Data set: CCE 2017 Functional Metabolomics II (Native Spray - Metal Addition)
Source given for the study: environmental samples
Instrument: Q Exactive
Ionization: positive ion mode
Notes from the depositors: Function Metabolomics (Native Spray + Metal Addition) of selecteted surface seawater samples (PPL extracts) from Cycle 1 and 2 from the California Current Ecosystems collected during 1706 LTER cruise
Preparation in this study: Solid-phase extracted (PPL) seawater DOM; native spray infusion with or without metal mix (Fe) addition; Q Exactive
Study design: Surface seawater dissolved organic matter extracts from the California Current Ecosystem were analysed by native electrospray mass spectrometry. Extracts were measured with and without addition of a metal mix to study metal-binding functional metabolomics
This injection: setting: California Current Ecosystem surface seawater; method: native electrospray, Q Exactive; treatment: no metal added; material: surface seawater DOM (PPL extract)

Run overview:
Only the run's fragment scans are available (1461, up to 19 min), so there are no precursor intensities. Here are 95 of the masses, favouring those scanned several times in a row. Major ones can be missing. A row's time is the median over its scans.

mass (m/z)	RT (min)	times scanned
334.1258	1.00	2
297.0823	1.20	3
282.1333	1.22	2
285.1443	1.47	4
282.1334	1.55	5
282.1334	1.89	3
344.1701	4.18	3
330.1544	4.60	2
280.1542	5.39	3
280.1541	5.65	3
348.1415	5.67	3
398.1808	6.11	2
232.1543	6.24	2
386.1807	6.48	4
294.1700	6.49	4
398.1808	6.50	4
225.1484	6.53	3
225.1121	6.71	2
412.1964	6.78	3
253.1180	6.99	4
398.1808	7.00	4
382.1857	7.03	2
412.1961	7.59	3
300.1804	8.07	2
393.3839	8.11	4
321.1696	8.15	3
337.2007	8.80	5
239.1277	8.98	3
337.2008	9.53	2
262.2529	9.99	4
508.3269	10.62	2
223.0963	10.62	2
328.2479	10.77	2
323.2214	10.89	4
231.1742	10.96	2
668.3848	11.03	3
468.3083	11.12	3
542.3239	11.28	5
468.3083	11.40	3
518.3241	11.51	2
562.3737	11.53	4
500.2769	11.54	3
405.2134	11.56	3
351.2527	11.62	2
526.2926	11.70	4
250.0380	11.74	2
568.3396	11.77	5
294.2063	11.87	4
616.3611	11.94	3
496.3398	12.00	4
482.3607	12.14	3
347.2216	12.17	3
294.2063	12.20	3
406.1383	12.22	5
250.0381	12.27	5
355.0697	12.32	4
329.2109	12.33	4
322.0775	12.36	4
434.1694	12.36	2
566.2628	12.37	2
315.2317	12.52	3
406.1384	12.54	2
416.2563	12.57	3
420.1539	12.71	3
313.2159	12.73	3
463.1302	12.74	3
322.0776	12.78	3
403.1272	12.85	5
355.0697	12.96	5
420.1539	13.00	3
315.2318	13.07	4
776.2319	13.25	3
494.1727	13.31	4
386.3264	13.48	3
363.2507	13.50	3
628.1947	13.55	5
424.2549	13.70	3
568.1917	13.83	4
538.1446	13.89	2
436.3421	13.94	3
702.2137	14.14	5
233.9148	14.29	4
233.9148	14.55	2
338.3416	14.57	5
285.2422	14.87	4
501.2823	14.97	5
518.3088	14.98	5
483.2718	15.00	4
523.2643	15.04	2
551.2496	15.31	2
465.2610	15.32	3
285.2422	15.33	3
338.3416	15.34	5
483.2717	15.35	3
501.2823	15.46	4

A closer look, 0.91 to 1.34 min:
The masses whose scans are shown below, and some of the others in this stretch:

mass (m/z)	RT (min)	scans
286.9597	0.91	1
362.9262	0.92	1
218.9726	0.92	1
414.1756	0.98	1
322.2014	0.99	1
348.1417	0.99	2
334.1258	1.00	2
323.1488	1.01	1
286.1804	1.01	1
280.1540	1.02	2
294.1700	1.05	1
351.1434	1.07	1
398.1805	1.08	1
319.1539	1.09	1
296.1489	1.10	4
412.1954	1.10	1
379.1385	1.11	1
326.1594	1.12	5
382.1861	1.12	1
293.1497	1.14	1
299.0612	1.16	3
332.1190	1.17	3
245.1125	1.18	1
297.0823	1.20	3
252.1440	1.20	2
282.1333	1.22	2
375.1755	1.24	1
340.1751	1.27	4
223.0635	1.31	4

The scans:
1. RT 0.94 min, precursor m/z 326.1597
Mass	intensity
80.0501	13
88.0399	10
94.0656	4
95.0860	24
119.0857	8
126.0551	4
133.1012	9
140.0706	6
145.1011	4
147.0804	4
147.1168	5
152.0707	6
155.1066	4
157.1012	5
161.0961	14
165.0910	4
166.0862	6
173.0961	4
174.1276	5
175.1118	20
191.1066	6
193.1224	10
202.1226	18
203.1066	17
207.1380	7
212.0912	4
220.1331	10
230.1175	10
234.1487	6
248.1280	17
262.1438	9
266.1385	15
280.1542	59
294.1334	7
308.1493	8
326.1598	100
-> Level 3: related to the [M+H]+ ion of 3-Pyrrolidineacetic acid, 2-carboxy-4-[(1Z,3E,5R)-5-carboxy-1-methyl-1,3-hexadien-1-yl]-, (2S,3S,4S)-, CC(=CC=CC(C)C(=O)O)C1CNC(C(=O)O)C1CC(=O)O, with +CH2 (+14.0157 Da). That gives C16H23NO6 ([M+H]+). Reads as one more CH2 (methylated form or homolog). The formula is firmer than the structure.
Peak formulas, by exact mass: 326.1598 = precursor | 308.1493 = C16H22NO5+ | 280.1542 = C15H22NO4+ | 266.1385 = C14H20NO4+ | 262.1438 = C15H20NO3+ | 248.1280 = C14H18NO3+ | 234.1487 = C14H20NO2+ | 230.1175 = C14H16NO2+ | 220.1331 = C13H18NO2+ | 207.1380 = C13H19O2+ | 203.1066 = C13H15O2+ | 202.1226 = C13H16NO+ | 193.1224 = C12H17O2+ | 191.1066 = C12H15O2+ | 175.1118 = C12H15O+ | 174.1276 = C12H16N+ | 173.0961 = C12H13O+ | 166.0862 = C9H12NO2+ | 165.0910 = C10H13O2+ | 161.0961 = C11H13O+ | 157.1012 = C12H13+ | 155.1066 = C9H15O2+ | 152.0707 = C8H10NO2+ | 147.1168 = C11H15+ | 147.0804 = C10H11O+ | 140.0706 = C7H10NO2+ | 126.0551 = C6H8NO2+ | 119.0857 = C9H11+ | 95.0860 = C7H11+ | 94.0656 = C6H8N+ | 88.0399 = C3H6NO2+ | 80.0501 = C5H6N+

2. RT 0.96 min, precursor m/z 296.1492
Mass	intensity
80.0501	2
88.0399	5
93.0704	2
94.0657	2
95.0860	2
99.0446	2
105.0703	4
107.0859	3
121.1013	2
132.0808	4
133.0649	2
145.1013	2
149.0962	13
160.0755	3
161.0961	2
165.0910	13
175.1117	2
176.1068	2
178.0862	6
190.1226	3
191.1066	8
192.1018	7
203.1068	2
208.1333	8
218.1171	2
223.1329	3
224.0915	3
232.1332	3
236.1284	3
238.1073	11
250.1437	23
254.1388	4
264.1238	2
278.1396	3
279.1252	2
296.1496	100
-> Likely formula C15H21NO5 ([M+H]+, ion C15H22NO5+).
Peak formulas, by exact mass: 296.1496 = precursor | 278.1396 = C15H20NO4+ | 264.1238 = C14H18NO4+ | 254.1388 = C13H20NO4+ | 250.1437 = C14H20NO3+ | 238.1073 = C12H16NO4+ | 236.1284 = C13H18NO3+ | 232.1332 = C14H18NO2+ | 224.0915 = C11H14NO4+ | 223.1329 = C13H19O3+ | 208.1333 = C12H18NO2+ | 203.1068 = C13H15O2+ | 192.1018 = C11H14NO2+ | 191.1066 = C12H15O2+ | 190.1226 = C12H16NO+ | 178.0862 = C10H12NO2+ | 176.1068 = C11H14NO+ | 175.1117 = C12H15O+ | 165.0910 = C10H13O2+ | 161.0961 = C11H13O+ | 160.0755 = C10H10NO+ | 149.0962 = C10H13O+ | 133.0649 = C9H9O+ | 132.0808 = C9H10N+ | 107.0859 = C8H11+ | 105.0703 = C8H9+ | 99.0446 = C5H7O2+ | 95.0860 = C7H11+ | 94.0657 = C6H8N+ | 93.0704 = C7H9+ | 88.0399 = C3H6NO2+ | 80.0501 = C5H6N+

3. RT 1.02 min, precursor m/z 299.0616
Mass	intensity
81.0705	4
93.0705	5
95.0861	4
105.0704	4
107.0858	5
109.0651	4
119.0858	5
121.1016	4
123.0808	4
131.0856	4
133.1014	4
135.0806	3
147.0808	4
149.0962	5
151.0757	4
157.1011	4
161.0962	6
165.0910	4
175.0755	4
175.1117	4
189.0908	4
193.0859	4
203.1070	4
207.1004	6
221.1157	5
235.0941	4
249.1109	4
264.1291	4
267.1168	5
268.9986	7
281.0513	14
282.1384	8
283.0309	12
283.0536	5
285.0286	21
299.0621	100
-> Mass differences fit H2O to 281.0513. By mass alone: 95.0861 C7H11+, 93.0705 C7H9+, 81.0705 C6H9+. Formula: undetermined. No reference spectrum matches.

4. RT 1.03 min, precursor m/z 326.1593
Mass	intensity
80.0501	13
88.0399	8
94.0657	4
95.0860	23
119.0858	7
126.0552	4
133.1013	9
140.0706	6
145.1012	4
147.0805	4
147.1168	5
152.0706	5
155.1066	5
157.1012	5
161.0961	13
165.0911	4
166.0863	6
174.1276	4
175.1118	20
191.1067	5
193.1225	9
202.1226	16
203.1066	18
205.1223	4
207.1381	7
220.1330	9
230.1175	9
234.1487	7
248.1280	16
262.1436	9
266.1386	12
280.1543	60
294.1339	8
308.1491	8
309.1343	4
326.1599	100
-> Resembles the [M+H]+ spectrum of 3-Pyrrolidineacetic acid, 2-carboxy-4-[(1Z,3E,5R)-5-carboxy-1-methyl-1,3-hexadien-1-yl]-, (2S,3S,4S)- (CC(=CC=CC(C)C(=O)O)C1CNC(C(=O)O)C1CC(=O)O, m/z 312.1442); the precursor differs by +CH2. So [M+H]+ of C16H23NO6. Suggests one more CH2 (methylated form or homolog). Treat the relationship as a lead only.
Peak formulas, by exact mass: 326.1599 = precursor | 308.1491 = C16H22NO5+ | 294.1339 = C15H20NO5+ | 280.1543 = C15H22NO4+ | 266.1386 = C14H20NO4+ | 262.1436 = C15H20NO3+ | 248.1280 = C14H18NO3+ | 234.1487 = C14H20NO2+ | 230.1175 = C14H16NO2+ | 220.1330 = C13H18NO2+ | 207.1381 = C13H19O2+ | 205.1223 = C13H17O2+ | 203.1066 = C13H15O2+ | 202.1226 = C13H16NO+ | 193.1225 = C12H17O2+ | 191.1067 = C12H15O2+ | 175.1118 = C12H15O+ | 174.1276 = C12H16N+ | 166.0863 = C9H12NO2+ | 165.0911 = C10H13O2+ | 161.0961 = C11H13O+ | 157.1012 = C12H13+ | 155.1066 = C9H15O2+ | 152.0706 = C8H10NO2+ | 147.1168 = C11H15+ | 147.0805 = C10H11O+ | 140.0706 = C7H10NO2+ | 126.0552 = C6H8NO2+ | 119.0858 = C9H11+ | 95.0860 = C7H11+ | 94.0657 = C6H8N+ | 88.0399 = C3H6NO2+ | 80.0501 = C5H6N+

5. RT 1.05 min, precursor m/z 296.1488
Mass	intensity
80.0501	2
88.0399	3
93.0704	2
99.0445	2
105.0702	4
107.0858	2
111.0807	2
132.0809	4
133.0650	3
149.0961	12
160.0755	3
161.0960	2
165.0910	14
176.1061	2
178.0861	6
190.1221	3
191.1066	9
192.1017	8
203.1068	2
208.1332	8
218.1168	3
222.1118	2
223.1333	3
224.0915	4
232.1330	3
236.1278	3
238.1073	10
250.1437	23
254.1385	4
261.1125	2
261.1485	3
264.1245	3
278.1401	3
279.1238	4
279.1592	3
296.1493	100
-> Likely formula C15H21NO5 ([M+H]+, ion C15H22NO5+).
Peak formulas, by exact mass: 296.1493 = precursor | 279.1238 = C15H19O5+ | 278.1401 = C15H20NO4+ | 264.1245 = C14H18NO4+ | 261.1125 = C15H17O4+ | 254.1385 = C13H20NO4+ | 250.1437 = C14H20NO3+ | 238.1073 = C12H16NO4+ | 232.1330 = C14H18NO2+ | 224.0915 = C11H14NO4+ | 223.1333 = C13H19O3+ | 208.1332 = C12H18NO2+ | 203.1068 = C13H15O2+ | 192.1017 = C11H14NO2+ | 191.1066 = C12H15O2+ | 178.0861 = C10H12NO2+ | 165.0910 = C10H13O2+ | 161.0960 = C11H13O+ | 160.0755 = C10H10NO+ | 149.0961 = C10H13O+ | 133.0650 = C9H9O+ | 132.0809 = C9H10N+ | 111.0807 = C7H11O+ | 107.0858 = C8H11+ | 105.0702 = C8H9+ | 99.0445 = C5H7O2+ | 93.0704 = C7H9+ | 88.0399 = C3H6NO2+ | 80.0501 = C5H6N+

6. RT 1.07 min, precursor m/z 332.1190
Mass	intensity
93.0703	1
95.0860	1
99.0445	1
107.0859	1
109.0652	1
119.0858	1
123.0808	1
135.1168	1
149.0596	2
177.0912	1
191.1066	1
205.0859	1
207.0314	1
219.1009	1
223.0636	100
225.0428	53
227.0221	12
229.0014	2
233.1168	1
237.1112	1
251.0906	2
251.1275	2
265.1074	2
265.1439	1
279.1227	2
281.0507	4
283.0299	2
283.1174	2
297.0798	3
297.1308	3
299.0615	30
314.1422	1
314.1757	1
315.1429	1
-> Reads as siloxane background ion.

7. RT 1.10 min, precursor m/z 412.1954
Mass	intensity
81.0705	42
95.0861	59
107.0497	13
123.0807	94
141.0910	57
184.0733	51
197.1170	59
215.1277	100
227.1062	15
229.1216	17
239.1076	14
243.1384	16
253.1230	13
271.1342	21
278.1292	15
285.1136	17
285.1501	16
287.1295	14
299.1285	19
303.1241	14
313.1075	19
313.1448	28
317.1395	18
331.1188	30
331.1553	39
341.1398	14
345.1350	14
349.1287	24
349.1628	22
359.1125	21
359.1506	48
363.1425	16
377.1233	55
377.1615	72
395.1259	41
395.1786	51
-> By mass alone: 141.0910 C8H13O2+, 123.0807 C8H11O+, 107.0497 C7H7O+, 95.0861 C7H11+, 81.0705 C6H9+. Formula candidates: C20H30NO8+, score 0.18. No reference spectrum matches.

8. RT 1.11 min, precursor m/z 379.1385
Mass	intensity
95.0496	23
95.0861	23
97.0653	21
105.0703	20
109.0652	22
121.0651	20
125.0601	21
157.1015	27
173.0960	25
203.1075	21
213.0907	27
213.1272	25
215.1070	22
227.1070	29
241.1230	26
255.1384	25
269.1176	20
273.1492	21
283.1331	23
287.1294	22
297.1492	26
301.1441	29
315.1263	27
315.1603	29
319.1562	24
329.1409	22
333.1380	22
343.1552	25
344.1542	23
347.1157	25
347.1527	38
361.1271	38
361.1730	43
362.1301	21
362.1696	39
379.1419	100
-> Best ion formula, uncertain: C19H23O8+.
Peak formulas, by exact mass: 379.1419 = precursor | 301.1441 = C18H21O4+ | 287.1294 = C17H19O4+ | 283.1331 = C18H19O3+ | 273.1492 = C17H21O3+ | 269.1176 = C17H17O3+ | 255.1384 = C17H19O2+ | 241.1230 = C16H17O2+ | 227.1070 = C15H15O2+ | 215.1070 = C14H15O2+ | 213.1272 = C15H17O+ | 213.0907 = C14H13O2+ | 203.1075 = C13H15O2+ | 173.0960 = C12H13O+ | 157.1015 = C12H13+ | 125.0601 = C7H9O2+ | 121.0651 = C8H9O+ | 109.0652 = C7H9O+ | 105.0703 = C8H9+ | 97.0653 = C6H9O+ | 95.0861 = C7H11+ | 95.0496 = C6H7O+

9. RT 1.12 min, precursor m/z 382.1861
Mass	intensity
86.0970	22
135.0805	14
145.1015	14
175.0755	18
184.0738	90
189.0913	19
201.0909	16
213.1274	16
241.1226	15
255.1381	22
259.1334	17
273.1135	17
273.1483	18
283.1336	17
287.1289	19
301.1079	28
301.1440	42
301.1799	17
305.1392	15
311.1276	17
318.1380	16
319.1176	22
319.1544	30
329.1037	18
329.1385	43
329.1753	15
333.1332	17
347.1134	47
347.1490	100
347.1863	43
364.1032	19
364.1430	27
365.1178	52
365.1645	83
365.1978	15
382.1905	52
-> Mass differences fit H2O + NH3 to 347.1490. By mass alone: 135.0805 C9H11O+, 86.0970 C5H12N+. Formula: undetermined. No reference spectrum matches.

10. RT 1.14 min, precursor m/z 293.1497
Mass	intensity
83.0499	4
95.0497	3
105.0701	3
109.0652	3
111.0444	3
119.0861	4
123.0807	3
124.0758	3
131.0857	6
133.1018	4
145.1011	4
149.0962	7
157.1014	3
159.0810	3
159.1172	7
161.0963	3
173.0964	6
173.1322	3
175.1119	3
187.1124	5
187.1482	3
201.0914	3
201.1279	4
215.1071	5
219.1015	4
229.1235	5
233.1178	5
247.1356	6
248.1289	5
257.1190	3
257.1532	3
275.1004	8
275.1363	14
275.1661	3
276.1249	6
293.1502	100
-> Best ion formula, uncertain: C15H21N2O4+. This scan alone may not settle the call.
Peak formulas, by exact mass: 293.1502 = precursor | 248.1289 = C14H18NO3+ | 233.1178 = C14H17O3+ | 219.1015 = C13H15O3+ | 215.1071 = C14H15O2+ | 201.1279 = C14H17O+ | 201.0914 = C13H13O2+ | 187.1482 = C14H19+ | 187.1124 = C13H15O+ | 175.1119 = C12H15O+ | 173.1322 = C13H17+ | 173.0964 = C12H13O+ | 161.0963 = C11H13O+ | 159.1172 = C12H15+ | 159.0810 = C11H11O+ | 157.1014 = C12H13+ | 149.0962 = C10H13O+ | 131.0857 = C10H11+ | 124.0758 = C7H10NO+ | 123.0807 = C8H11O+ | 119.0861 = C9H11+ | 111.0444 = C6H7O2+ | 109.0652 = C7H9O+ | 105.0701 = C8H9+ | 95.0497 = C6H7O+ | 83.0499 = C5H7O+

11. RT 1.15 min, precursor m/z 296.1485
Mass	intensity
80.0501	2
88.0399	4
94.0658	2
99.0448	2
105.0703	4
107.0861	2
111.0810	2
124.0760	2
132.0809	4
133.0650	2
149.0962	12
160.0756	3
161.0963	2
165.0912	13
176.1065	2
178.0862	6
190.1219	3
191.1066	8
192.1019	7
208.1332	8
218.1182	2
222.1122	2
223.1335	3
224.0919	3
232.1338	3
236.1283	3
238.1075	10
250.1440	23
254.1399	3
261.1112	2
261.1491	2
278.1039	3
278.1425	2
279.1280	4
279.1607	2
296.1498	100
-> Likely formula C15H21NO5 ([M+H]+, ion C15H22NO5+).
Peak formulas, by exact mass: 296.1498 = precursor | 254.1399 = C13H20NO4+ | 250.1440 = C14H20NO3+ | 238.1075 = C12H16NO4+ | 236.1283 = C13H18NO3+ | 232.1338 = C14H18NO2+ | 224.0919 = C11H14NO4+ | 223.1335 = C13H19O3+ | 222.1122 = C12H16NO3+ | 218.1182 = C13H16NO2+ | 208.1332 = C12H18NO2+ | 192.1019 = C11H14NO2+ | 191.1066 = C12H15O2+ | 178.0862 = C10H12NO2+ | 176.1065 = C11H14NO+ | 165.0912 = C10H13O2+ | 161.0963 = C11H13O+ | 160.0756 = C10H10NO+ | 149.0962 = C10H13O+ | 133.0650 = C9H9O+ | 132.0809 = C9H10N+ | 124.0760 = C7H10NO+ | 111.0810 = C7H11O+ | 107.0861 = C8H11+ | 105.0703 = C8H9+ | 99.0448 = C5H7O2+ | 94.0658 = C6H8N+ | 88.0399 = C3H6NO2+ | 80.0501 = C5H6N+

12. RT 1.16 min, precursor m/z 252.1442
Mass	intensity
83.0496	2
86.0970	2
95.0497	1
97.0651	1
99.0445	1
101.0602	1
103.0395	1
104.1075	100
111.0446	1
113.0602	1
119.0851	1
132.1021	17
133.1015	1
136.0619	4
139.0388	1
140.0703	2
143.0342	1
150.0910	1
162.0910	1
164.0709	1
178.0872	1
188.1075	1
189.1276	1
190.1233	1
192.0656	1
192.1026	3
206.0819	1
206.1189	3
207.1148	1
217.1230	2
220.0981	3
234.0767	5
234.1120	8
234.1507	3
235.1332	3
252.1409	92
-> By mass alone: 132.1021 C6H14NO2+, 104.1075 C5H14NO+. Commonly read as 104.1075 (choline), though other structures fit. Formula candidates: C10H22NO6+, score 0.66. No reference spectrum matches.

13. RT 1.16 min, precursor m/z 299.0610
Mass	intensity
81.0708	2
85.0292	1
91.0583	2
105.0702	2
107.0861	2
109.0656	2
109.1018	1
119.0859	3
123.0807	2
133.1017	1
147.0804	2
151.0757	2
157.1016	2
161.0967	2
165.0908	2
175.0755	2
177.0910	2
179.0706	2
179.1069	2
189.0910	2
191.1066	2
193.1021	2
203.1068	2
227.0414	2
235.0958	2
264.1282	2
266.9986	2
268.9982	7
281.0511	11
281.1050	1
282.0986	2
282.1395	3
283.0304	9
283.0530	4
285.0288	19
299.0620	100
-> Mass differences fit H2O to 281.0511. By mass alone: 109.1018 C8H13+, 109.0656 C7H9O+. Formula: undetermined. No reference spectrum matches.

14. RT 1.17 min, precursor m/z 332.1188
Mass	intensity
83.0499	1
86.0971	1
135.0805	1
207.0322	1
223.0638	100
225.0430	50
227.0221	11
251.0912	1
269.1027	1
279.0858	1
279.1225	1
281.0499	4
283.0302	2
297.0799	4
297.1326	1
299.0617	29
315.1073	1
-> Reads as siloxane background ion.

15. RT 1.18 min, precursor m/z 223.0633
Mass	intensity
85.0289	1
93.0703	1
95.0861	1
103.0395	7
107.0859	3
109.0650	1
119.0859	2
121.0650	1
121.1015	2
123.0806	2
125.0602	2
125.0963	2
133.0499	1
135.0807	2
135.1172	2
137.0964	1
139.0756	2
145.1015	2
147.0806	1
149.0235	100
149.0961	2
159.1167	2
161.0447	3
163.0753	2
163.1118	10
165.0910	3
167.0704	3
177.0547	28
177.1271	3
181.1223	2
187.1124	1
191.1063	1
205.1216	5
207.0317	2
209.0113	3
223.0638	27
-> By mass alone: 103.0395 C4H7O3+. Formula: undetermined. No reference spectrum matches.

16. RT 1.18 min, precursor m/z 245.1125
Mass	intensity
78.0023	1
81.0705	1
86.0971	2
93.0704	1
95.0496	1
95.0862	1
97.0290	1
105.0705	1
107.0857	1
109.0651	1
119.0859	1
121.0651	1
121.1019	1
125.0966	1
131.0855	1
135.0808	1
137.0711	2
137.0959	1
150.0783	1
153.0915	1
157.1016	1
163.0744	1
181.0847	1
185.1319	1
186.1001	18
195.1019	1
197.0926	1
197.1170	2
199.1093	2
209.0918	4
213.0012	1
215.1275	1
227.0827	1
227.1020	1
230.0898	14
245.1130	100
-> Likely Palythine, COC1=C(NCC(=O)O)CC(O)(CO)CC1=N (C10H16N2O5, [M+H]+).
Peak formulas, by exact mass: 245.1130 = precursor | 230.0898 = C9H14N2O5+• | 209.0918 = C10H13N2O3+ | 197.0926 = C9H13N2O3+ | 153.0915 = C9H13O2+ | 137.0959 = C9H13O+ | 137.0711 = C7H9N2O+ | 135.0808 = C9H11O+ | 125.0966 = C8H13O+ | 121.0651 = C8H9O+ | 119.0859 = C9H11+ | 109.0651 = C7H9O+ | 107.0857 = C8H11+ | 105.0705 = C8H9+ | 97.0290 = C5H5O2+ | 95.0862 = C7H11+ | 95.0496 = C6H7O+ | 93.0704 = C7H9+ | 86.0971 = C5H12N+ | 81.0705 = C6H9+
Structure candidates for C10H16N2O5 [M+H]+, most likely first: Palythine, COC1=C(NCC(=O)O)CC(O)(CO)CC1=N (73%) | not listed (27%)

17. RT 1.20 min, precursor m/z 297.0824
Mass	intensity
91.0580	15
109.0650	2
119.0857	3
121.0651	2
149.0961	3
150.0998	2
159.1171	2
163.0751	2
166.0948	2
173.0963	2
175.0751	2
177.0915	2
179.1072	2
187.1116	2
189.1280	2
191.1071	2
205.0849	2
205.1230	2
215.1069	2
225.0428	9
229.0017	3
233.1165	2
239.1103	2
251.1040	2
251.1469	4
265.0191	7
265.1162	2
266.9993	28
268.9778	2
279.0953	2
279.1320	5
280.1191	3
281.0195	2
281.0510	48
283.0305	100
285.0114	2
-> Reads as iron adduct ion (FeC10H25O4S+).

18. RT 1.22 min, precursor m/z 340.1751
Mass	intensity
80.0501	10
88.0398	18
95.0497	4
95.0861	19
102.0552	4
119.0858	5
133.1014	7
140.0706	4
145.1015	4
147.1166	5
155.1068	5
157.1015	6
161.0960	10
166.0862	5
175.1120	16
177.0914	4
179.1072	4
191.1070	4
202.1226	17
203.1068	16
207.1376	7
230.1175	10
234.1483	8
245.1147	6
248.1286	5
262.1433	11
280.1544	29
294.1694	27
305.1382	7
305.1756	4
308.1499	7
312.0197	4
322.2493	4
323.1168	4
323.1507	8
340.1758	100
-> Likely formula C17H25NO6 ([M+H]+, ion C17H26NO6+). Class: Carboxylic acids and derivatives.
Peak formulas, by exact mass: 340.1758 = precursor | 323.1507 = C17H23O6+ | 308.1499 = C16H22NO5+ | 305.1382 = C17H21O5+ | 280.1544 = C15H22NO4+ | 248.1286 = C14H18NO3+ | 230.1175 = C14H16NO2+ | 207.1376 = C13H19O2+ | 203.1068 = C13H15O2+ | 202.1226 = C13H16NO+ | 191.1070 = C12H15O2+ | 179.1072 = C11H15O2+ | 177.0914 = C11H13O2+ | 175.1120 = C12H15O+ | 166.0862 = C9H12NO2+ | 161.0960 = C11H13O+ | 157.1015 = C12H13+ | 155.1068 = C9H15O2+ | 147.1166 = C11H15+ | 140.0706 = C7H10NO2+ | 119.0858 = C9H11+ | 102.0552 = C4H8NO2+ | 95.0861 = C7H11+ | 95.0497 = C6H7O+ | 88.0398 = C3H6NO2+ | 80.0501 = C5H6N+

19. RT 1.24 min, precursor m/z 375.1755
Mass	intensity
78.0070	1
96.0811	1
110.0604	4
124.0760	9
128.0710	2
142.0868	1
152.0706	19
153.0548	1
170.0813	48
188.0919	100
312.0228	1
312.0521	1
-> Best ion formula, uncertain: C16H27N2O8+.
Peak formulas, by exact mass: 188.0919 = C8H14NO4+ | 170.0813 = C8H12NO3+ | 152.0706 = C8H10NO2+ | 124.0760 = C7H10NO+ | 110.0604 = C6H8NO+

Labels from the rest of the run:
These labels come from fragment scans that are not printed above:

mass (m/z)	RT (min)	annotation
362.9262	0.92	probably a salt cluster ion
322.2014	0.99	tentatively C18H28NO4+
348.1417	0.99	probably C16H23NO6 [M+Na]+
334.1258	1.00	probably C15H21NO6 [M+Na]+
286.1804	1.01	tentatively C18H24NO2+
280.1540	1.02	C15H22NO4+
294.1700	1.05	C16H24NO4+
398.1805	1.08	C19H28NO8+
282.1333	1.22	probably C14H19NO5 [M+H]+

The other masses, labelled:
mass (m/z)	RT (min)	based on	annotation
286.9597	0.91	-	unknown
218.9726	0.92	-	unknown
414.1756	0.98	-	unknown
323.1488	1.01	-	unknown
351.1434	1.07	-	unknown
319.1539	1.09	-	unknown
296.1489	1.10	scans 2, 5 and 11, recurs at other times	probably C15H21NO5 [M+H]+ (perhaps background, or a peak's tail)
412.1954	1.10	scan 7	unknown
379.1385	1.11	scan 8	tentatively C19H23O8+
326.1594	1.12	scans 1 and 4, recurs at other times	probably C16H23NO6 [M+H]+ (perhaps background, or a peak's tail)
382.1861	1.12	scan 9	unknown
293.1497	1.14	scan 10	tentatively C15H21N2O4+
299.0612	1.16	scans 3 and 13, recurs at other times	unknown (perhaps background, or a peak's tail)
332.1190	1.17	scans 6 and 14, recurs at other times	probably a siloxane background ion (perhaps background, or a peak's tail)
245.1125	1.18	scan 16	likely Palythine, C10H16N2O5 [M+H]+
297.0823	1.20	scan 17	probably an iron adduct ion
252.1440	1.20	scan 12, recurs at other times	unknown (perhaps background, or a peak's tail)
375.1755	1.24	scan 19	tentatively C16H27N2O8+
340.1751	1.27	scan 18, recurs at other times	probably C17H25NO6 [M+H]+ (perhaps background, or a peak's tail)
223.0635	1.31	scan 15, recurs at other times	unknown (perhaps background, or a peak's tail)